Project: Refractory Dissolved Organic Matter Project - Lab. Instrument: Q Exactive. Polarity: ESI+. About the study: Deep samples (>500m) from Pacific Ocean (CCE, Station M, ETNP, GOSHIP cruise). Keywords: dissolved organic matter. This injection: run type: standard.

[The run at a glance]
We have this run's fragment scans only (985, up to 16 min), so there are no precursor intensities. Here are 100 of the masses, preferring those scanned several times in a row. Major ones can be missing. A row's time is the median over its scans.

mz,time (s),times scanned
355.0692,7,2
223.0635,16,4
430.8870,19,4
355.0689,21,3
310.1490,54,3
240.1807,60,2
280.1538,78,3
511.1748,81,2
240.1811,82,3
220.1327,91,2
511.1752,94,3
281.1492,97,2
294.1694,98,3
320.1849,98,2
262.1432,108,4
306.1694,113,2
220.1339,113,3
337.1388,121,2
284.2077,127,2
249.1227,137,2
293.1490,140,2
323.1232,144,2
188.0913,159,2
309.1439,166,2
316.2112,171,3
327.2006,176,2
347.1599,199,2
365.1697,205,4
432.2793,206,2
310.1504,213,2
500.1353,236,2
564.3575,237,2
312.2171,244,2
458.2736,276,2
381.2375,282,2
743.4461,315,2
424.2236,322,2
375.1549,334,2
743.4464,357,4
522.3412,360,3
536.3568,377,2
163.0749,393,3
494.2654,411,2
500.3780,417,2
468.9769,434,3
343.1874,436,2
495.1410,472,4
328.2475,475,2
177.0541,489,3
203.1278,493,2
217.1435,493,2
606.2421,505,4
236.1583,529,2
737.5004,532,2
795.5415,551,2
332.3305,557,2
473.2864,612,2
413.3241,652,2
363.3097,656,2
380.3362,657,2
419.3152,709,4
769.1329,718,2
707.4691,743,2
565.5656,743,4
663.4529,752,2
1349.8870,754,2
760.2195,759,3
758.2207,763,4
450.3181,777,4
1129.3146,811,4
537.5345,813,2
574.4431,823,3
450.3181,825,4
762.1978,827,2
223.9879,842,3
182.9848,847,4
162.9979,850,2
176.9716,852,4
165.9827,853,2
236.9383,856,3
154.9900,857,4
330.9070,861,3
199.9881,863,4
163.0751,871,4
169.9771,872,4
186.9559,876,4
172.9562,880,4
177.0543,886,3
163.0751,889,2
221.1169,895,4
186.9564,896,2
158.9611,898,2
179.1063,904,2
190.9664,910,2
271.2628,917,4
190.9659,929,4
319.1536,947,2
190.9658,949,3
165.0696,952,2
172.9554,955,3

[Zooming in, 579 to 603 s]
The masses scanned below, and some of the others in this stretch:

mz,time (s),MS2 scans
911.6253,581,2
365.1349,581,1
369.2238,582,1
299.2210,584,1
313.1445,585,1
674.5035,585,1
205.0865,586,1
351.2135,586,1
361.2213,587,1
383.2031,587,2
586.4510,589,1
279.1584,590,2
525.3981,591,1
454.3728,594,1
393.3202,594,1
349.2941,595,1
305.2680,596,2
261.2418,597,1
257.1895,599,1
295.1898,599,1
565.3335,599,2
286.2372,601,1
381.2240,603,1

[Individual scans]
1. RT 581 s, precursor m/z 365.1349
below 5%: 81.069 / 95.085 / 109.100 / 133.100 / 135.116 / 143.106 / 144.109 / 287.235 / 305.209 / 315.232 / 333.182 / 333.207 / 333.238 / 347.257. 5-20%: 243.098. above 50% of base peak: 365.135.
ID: Tentative composition C20H22NaO5+. A better scan would help confirm this.

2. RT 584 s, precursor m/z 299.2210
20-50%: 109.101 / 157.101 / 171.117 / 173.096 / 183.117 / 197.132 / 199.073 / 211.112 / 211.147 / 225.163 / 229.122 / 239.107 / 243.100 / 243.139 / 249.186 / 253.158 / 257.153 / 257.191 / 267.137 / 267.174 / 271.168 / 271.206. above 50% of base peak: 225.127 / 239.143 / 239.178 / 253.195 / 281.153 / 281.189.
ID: Fragments with one fitting formula: 109.101 C8H13+. No confident formula. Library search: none.

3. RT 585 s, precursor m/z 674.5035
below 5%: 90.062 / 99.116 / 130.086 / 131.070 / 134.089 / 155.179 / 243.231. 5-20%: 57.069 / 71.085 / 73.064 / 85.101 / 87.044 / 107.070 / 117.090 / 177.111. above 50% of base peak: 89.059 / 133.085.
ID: Tentatively CCCCCCCCCCCOCCOCCOCCOCCOCCOCCOCCOCCOCCOCCOCCO or a related isomer (C33H68O12, [M+NH4]+). Confidence 0.61. Class: Organooxygen compounds.
Peak assignments:
m/z 57.069 C4H9+
m/z 71.085 C5H11+
m/z 73.064 C4H9O+
m/z 85.101 C6H13+
m/z 87.044 C4H7O2+
m/z 89.059 C4H9O2+
m/z 99.116 C7H15+
m/z 107.070 C4H11O3+
m/z 117.090 C6H13O2+
m/z 133.085 C6H13O3+
m/z 177.111 C8H17O4+

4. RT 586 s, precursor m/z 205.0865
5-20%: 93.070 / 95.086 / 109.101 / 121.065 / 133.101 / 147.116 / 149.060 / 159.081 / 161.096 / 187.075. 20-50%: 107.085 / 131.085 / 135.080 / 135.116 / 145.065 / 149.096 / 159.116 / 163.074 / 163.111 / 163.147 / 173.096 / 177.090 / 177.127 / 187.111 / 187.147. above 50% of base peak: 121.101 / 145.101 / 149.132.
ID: Neutral losses: H2O to 187.075, CO to 177.090, CH2O2 to 159.081, C2H4O2 to 145.065. Fragments with one fitting formula: 149.096 C10H13O+, 145.101 C11H13+, 135.080 C9H11O+, 133.101 C10H13+, 131.085 C10H11+, 121.065 C8H9O+, 107.085 C8H11+, 95.086 C7H11+, 93.070 C7H9+. No confident formula. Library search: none.

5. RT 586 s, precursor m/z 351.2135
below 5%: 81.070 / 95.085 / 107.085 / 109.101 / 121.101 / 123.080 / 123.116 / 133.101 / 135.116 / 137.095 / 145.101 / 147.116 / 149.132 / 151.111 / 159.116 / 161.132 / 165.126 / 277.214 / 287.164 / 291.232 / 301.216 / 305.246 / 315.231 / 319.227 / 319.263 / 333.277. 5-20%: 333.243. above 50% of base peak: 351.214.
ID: Tentative composition C20H31O5+. Confidence 0.79.
Peak assignments:
m/z 81.070 C6H9+
m/z 95.085 C7H11+
m/z 107.085 C8H11+
m/z 109.101 C8H13+
m/z 121.101 C9H13+
m/z 123.080 C8H11O+
m/z 123.116 C9H15+
m/z 133.101 C10H13+
m/z 135.116 C10H15+
m/z 137.095 C9H13O+
m/z 145.101 C11H13+
m/z 147.116 C11H15+
m/z 149.132 C11H17+
m/z 151.111 C10H15O+
m/z 159.116 C12H15+ (C8H16O5 lost)
m/z 161.132 C12H17+ (C8H14O5 lost)
m/z 165.126 C11H17O+ (C9H14O4 lost)
m/z 277.214 C18H29O2+ (C2H2O3 lost)
m/z 287.164 C18H23O3+
m/z 351.214 C20H31O5+ (precursor)

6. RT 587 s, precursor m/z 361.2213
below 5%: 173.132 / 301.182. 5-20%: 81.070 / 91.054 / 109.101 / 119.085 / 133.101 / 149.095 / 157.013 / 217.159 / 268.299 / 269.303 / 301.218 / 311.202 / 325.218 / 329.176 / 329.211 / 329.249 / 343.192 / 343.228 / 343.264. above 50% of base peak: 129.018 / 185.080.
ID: Likely Tributyl citrate, CCCCOC(=O)CC(O)(CC(=O)OCCCC)C(=O)OCCCC or a close isomer (C18H32O7, [M+H]+). Confidence 0.79.
Possible structures for C18H32O7 [M+H]+ (probability):
Tributyl citrate, CCCCOC(=O)CC(O)(CC(=O)OCCCC)C(=O)OCCCC 0.43
tris(2-methylpropyl) 2-hydroxypropane-1,2,3-tricarboxylate, CC(C)COC(=O)CC(O)(CC(=O)OCC(C)C)C(=O)OCC(C)C 0.11
5-hexoxy-3-hexoxycarbonyl-3-hydroxy-5-oxopentanoic acid, CCCCCCOC(=O)CC(O)(CC(=O)O)C(=O)OCCCCCC 0.07
CCCCCCOC(=O)CC(O)(CC(=O)OCCCCCC)C(=O)O 0.06
tributyl 1-hydroxypropane-1,2,3-tricarboxylate, CCCCOC(=O)CC(C(=O)OCCCC)C(O)C(=O)OCCCC 0.05
something else 0.28
Peak assignments:
m/z 81.070 C6H9+
m/z 91.054 C7H7+
m/z 109.101 C8H13+
m/z 119.085 C9H11+
m/z 129.018 C5H5O4+
m/z 133.101 C10H13+
m/z 149.095 C10H13O+
m/z 157.013 C6H5O5+
m/z 173.132 C13H17+
m/z 185.080 C9H13O4+ (C9H20O3 lost)
m/z 217.159 C15H21O+

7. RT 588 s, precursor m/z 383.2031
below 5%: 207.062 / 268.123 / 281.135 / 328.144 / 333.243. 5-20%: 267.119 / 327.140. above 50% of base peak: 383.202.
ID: Elutes with scan 6, and the two masses fit one molecule, C18H32O7, as [M+H]+ there and [M+Na]+ here. [M+Na]+ of C18H32O7, probably Tributyl citrate, CCCCOC(=O)CC(O)(CC(=O)OCCCC)C(=O)OCCCC. Confidence 0.86. Class: Carboxylic acids and derivatives.
Possible structures for C18H32O7 [M+Na]+ (probability):
Tributyl citrate, CCCCOC(=O)CC(O)(CC(=O)OCCCC)C(=O)OCCCC 0.86
tris(2-methylpropyl) 2-hydroxypropane-1,2,3-tricarboxylate, CC(C)COC(=O)CC(O)(CC(=O)OCC(C)C)C(=O)OCC(C)C 0.06
something else 0.08
Peak assignments:
m/z 267.119 C12H20NaO5+ (C6H12O2 lost)
m/z 281.135 C13H22NaO5+ (C5H10O2 lost)
m/z 327.140 C14H24NaO7+ (C4H8 lost)
m/z 383.202 C18H32NaO7+ (precursor)

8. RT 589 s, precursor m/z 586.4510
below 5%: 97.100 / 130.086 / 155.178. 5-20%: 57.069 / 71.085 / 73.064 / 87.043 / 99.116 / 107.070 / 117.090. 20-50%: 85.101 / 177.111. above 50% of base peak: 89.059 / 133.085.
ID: Tentatively CCCCCCCCCCCOCCOCCOCCOCCOCCOCCOCCOCCOCCO or a related isomer (C29H60O10, [M+NH4]+). Confidence 0.52. Class: Organooxygen compounds.
Peak assignments:
m/z 57.069 C4H9+
m/z 71.085 C5H11+
m/z 73.064 C4H9O+
m/z 85.101 C6H13+
m/z 87.043 C4H7O2+
m/z 89.059 C4H9O2+
m/z 99.116 C7H15+
m/z 107.070 C4H11O3+
m/z 117.090 C6H13O2+
m/z 133.085 C6H13O3+
m/z 155.178 C11H23+
m/z 177.111 C8H17O4+

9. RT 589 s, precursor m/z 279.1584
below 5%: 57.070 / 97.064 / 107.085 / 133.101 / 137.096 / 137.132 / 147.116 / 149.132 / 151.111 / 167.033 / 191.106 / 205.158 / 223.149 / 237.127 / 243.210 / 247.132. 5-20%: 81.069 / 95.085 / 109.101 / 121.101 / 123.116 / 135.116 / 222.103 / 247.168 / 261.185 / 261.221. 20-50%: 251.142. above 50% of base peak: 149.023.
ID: C16H23O4+; most likely C16H22O4 as [M+H]+. No structure assigned. Confidence 0.94. Class: Benzene and substituted derivatives.
Possible structures for C16H22O4 [M+H]+ (probability):
Dibutyl phthalate, CCCCOC(=O)c1ccccc1C(=O)OCCCC 0.08
Diisobutyl phthalate, CC(C)COC(=O)c1ccccc1C(=O)OCC(C)C 0.03
something else 0.89
Peak assignments:
m/z 81.069 C6H9+ (C10H14O4 lost)
m/z 95.085 C7H11+ (C9H12O4 lost)
m/z 107.085 C8H11+ (C8H12O4 lost)
m/z 109.101 C8H13+ (C8H10O4 lost)
m/z 121.101 C9H13+ (C7H10O4 lost)
m/z 123.116 C9H15+ (C7H8O4 lost)
m/z 135.116 C10H15+ (C6H8O4 lost)
m/z 137.132 C10H17+ (C6H6O4 lost)
m/z 149.023 C8H5O3+ (C8H18O lost)
m/z 149.132 C11H17+ (C5H6O4 lost)

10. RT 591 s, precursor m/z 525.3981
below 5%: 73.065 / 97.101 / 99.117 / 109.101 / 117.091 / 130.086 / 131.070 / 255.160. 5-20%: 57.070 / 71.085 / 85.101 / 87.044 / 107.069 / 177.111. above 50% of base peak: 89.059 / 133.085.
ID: Ion formula C27H57O9+; adduct and structure open. Confidence 0.99. Class: Organooxygen compounds.
Peak assignments:
m/z 57.070 C4H9+
m/z 71.085 C5H11+
m/z 73.065 C4H9O+
m/z 85.101 C6H13+
m/z 87.044 C4H7O2+
m/z 89.059 C4H9O2+
m/z 97.101 C7H13+
m/z 107.069 C4H11O3+
m/z 109.101 C8H13+
m/z 133.085 C6H13O3+
m/z 177.111 C8H17O4+

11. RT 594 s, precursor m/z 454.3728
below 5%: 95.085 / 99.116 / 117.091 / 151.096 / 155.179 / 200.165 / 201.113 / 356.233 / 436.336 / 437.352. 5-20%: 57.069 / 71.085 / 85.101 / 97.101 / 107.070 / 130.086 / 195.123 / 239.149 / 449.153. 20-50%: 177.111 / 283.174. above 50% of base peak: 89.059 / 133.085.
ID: Tentatively CCCCCCCCCCCOCCOCCOCCOCCOCCOCCO or a related isomer (C23H48O7, [M+NH4]+). Confidence 0.64. Class: Organooxygen compounds.
Peak assignments:
m/z 57.069 C4H9+
m/z 71.085 C5H11+
m/z 85.101 C6H13+
m/z 89.059 C4H9O2+
m/z 97.101 C7H13+
m/z 107.070 C4H11O3+
m/z 133.085 C6H13O3+
m/z 155.179 C11H23+
m/z 177.111 C8H17O4+
m/z 195.123 C8H19O5+
m/z 200.165 C11H22NO2+
m/z 239.149 C10H23O6+
m/z 283.174 C12H27O7+ (C11H25N lost)

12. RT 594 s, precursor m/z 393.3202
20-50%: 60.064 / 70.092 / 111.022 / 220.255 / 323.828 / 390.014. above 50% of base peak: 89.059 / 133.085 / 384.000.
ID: Tentative composition C21H45O6+.

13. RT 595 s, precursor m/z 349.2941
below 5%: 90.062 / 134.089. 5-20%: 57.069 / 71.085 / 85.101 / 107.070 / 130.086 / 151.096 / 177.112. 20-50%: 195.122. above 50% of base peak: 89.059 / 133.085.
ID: C19H41O5+; most likely C19H40O5 as [M+H]+. No structure assigned. Confidence 0.98. Class: Organooxygen compounds.
Peak assignments:
m/z 57.069 C4H9+
m/z 71.085 C5H11+
m/z 85.101 C6H13+
m/z 107.070 C4H11O3+
m/z 151.096 C6H15O4+ (C13H26O lost)
m/z 195.122 C8H19O5+ (C11H22 lost)

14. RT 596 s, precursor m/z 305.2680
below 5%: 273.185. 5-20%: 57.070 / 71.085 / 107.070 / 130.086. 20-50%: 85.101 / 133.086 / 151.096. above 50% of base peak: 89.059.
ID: Tentatively 2-[2-(2-undecoxyethoxy)ethoxy]ethanol, CCCCCCCCCCCOCCOCCOCCO or a related isomer (C17H36O4, [M+H]+). Confidence 0.70. Class: Organooxygen compounds.
Peak assignments:
m/z 57.070 C4H9+
m/z 71.085 C5H11+
m/z 85.101 C6H13+
m/z 107.070 C4H11O3+ (C13H26O lost)
m/z 151.096 C6H15O4+ (C11H22 lost)

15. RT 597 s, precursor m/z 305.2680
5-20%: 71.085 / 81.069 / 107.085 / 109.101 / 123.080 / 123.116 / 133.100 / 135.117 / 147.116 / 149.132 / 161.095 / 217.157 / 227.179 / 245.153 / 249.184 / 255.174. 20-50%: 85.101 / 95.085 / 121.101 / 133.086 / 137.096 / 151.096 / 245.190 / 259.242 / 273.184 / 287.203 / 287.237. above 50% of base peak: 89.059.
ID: C17H37O4+; most likely C17H36O4 as [M+H]+. No structure assigned. Confidence 0.96. Class: Organooxygen compounds.
Possible structures for C17H36O4 [M+H]+ (probability):
2-[2-(2-undecoxyethoxy)ethoxy]ethanol, CCCCCCCCCCCOCCOCCOCCO 0.44
something else 0.56
Peak assignments:
m/z 71.085 C5H11+
m/z 81.069 C6H9+
m/z 85.101 C6H13+
m/z 95.085 C7H11+
m/z 107.085 C8H11+
m/z 109.101 C8H13+
m/z 121.101 C9H13+
m/z 123.080 C8H11O+
m/z 123.116 C9H15+
m/z 133.100 C10H13+
m/z 135.117 C10H15+
m/z 137.096 C9H13O+
m/z 147.116 C11H15+
m/z 149.132 C11H17+
m/z 151.096 C6H15O4+ (C11H22 lost)

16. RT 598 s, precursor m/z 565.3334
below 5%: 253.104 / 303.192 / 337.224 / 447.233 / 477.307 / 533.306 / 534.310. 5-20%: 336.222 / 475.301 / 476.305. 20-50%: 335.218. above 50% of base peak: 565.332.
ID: C29H50NaO9+; most likely C29H50O9 as [M+Na]+. No structure assigned. Confidence 0.98.
Peak assignments:
m/z 253.104 C11H18NaO5+
m/z 303.192 C17H28NaO3+
m/z 335.218 C18H32NaO4+
m/z 475.301 C26H44NaO6+ (C3H6O3 lost)
m/z 533.306 C28H46NaO8+ (CH4O lost)
m/z 565.332 C29H50NaO9+ (precursor)

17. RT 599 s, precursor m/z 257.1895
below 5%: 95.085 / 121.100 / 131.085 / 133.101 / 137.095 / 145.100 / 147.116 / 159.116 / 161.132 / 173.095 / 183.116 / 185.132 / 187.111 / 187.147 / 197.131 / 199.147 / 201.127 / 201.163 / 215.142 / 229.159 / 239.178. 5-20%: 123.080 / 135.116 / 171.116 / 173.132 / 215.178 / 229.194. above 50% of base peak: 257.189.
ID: Ion formula C18H25O+; adduct and structure open. Confidence 1.00.
Peak assignments:
m/z 95.085 C7H11+ (C11H14O lost)
m/z 121.100 C9H13+ (C9H12O lost)
m/z 123.080 C8H11O+ (C10H14 lost)
m/z 131.085 C10H11+ (C8H14O lost)
m/z 133.101 C10H13+ (C8H12O lost)
m/z 135.116 C10H15+ (C8H10O lost)
m/z 137.095 C9H13O+ (C9H12 lost)
m/z 145.100 C11H13+ (C7H12O lost)
m/z 147.116 C11H15+ (C7H10O lost)
m/z 159.116 C12H15+ (C6H10O lost)
m/z 161.132 C12H17+ (C6H8O lost)
m/z 171.116 C13H15+ (C5H10O lost)
m/z 173.095 C12H13O+ (C6H12 lost)
m/z 173.132 C13H17+ (C5H8O lost)
m/z 183.116 C14H15+ (C4H10O lost)
m/z 185.132 C14H17+ (C4H8O lost)
m/z 187.111 C13H15O+ (C5H10 lost)
m/z 187.147 C14H19+ (C4H6O lost)
m/z 197.131 C15H17+ (C3H8O lost)
m/z 199.147 C15H19+ (C3H6O lost)
m/z 201.127 C14H17O+ (C4H8 lost)
m/z 201.163 C15H21+ (C3H4O lost)
m/z 215.142 C15H19O+ (C3H6 lost)
m/z 215.178 C16H23+ (C2H2O lost)
m/z 229.194 C17H25+ (CO lost)
m/z 239.178 C18H23+ (H2O lost)
m/z 257.189 C18H25O+ (precursor)

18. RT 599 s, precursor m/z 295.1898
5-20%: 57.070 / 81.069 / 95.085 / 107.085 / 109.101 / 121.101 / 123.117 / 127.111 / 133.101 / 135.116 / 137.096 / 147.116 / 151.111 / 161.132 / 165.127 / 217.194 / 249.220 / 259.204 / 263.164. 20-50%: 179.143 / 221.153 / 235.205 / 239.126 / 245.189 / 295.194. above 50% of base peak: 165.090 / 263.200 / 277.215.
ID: C17H27O4+; most likely C17H26O4 as [M+H]+. No structure assigned. Confidence 0.83.
Peak assignments:
m/z 57.070 C4H9+
m/z 81.069 C6H9+
m/z 95.085 C7H11+
m/z 107.085 C8H11+ (C9H16O4 lost)
m/z 109.101 C8H13+ (C9H14O4 lost)
m/z 121.101 C9H13+ (C8H14O4 lost)
m/z 123.117 C9H15+ (C8H12O4 lost)
m/z 127.111 C8H15O+ (C9H12O3 lost)
m/z 133.101 C10H13+ (C7H14O4 lost)
m/z 135.116 C10H15+ (C7H12O4 lost)
m/z 137.096 C9H13O+ (C8H14O3 lost)
m/z 147.116 C11H15+ (C6H12O4 lost)
m/z 151.111 C10H15O+ (C7H12O3 lost)
m/z 161.132 C12H17+ (C5H10O4 lost)
m/z 165.090 C10H13O2+ (C7H14O2 lost)
m/z 165.127 C11H17O+ (C6H10O3 lost)
m/z 179.143 C12H19O+ (C5H8O3 lost)
m/z 217.194 C16H25+ (CH2O4 lost)
m/z 221.153 C14H21O2+ (C3H6O2 lost)
m/z 239.126 C13H19O4+ (C4H8 lost)
m/z 263.164 C16H23O3+ (CH4O lost)

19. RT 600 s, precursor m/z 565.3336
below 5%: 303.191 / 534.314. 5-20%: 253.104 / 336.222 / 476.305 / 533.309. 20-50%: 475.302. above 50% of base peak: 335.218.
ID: C29H50NaO9+; most likely C29H50O9 as [M+Na]+. No structure assigned. Confidence 0.98.
Peak assignments:
m/z 253.104 C11H18NaO5+
m/z 335.218 C18H32NaO4+
m/z 475.302 C26H44NaO6+ (C3H6O3 lost)

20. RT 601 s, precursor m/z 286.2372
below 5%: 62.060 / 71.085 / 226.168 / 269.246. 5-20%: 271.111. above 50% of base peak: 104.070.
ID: Tentative composition C16H32NO3+. A better scan would help confirm this. Confidence 0.79.
Peak assignments:
m/z 62.060 C2H8NO+
m/z 104.070 C4H10NO2+ (C12H22O lost)

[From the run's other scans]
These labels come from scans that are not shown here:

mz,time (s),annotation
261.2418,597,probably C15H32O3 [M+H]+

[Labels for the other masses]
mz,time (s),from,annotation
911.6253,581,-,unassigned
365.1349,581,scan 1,tentatively C20H22NaO5+
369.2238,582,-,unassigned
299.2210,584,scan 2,unassigned
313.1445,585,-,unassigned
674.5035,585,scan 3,"tentatively CCCCCCCCCCCOCCOCCOCCOCCOCCOCCOCCOCCOCCOCCOCCO or an isomer, C33H68O12 [M+NH4]+, usually a lab contaminant"
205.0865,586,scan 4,unassigned
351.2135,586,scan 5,tentatively C20H31O5+
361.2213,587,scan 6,"likely Tributyl citrate or an isomer, C18H32O7 [M+H]+, usually a lab contaminant"
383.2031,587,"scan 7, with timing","probably [M+Na]+ of the molecule that gives 361.2213 (likely Tributyl citrate or an isomer), usually a lab contaminant"
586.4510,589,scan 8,"tentatively CCCCCCCCCCCOCCOCCOCCOCCOCCOCCOCCOCCOCCO or an isomer, C29H60O10 [M+NH4]+, usually a lab contaminant"
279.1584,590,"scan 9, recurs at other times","probably C16H22O4 [M+H]+ (perhaps background, or a peak's tail)"
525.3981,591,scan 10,C27H57O9+
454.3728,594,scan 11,"tentatively CCCCCCCCCCCOCCOCCOCCOCCOCCOCCO or an isomer, C23H48O7 [M+NH4]+, usually a lab contaminant"
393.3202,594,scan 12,tentatively C21H45O6+
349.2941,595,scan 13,probably C19H40O5 [M+H]+
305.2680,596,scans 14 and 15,"tentatively 2-[2-(2-undecoxyethoxy)ethoxy]ethanol or an isomer, C17H36O4 [M+H]+, usually a lab contaminant"
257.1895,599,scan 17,C18H25O+
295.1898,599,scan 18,probably C17H26O4 [M+H]+
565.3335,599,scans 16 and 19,probably C29H50O9 [M+Na]+
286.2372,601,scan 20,tentatively C16H32NO3+
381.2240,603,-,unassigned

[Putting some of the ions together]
- At 587 s, 2 masses probably come from one molecule, likely Tributyl citrate or an isomer (C18H32O7), usually a lab contaminant: 361.2213 [M+H]+ and 383.2031 [M+Na]+.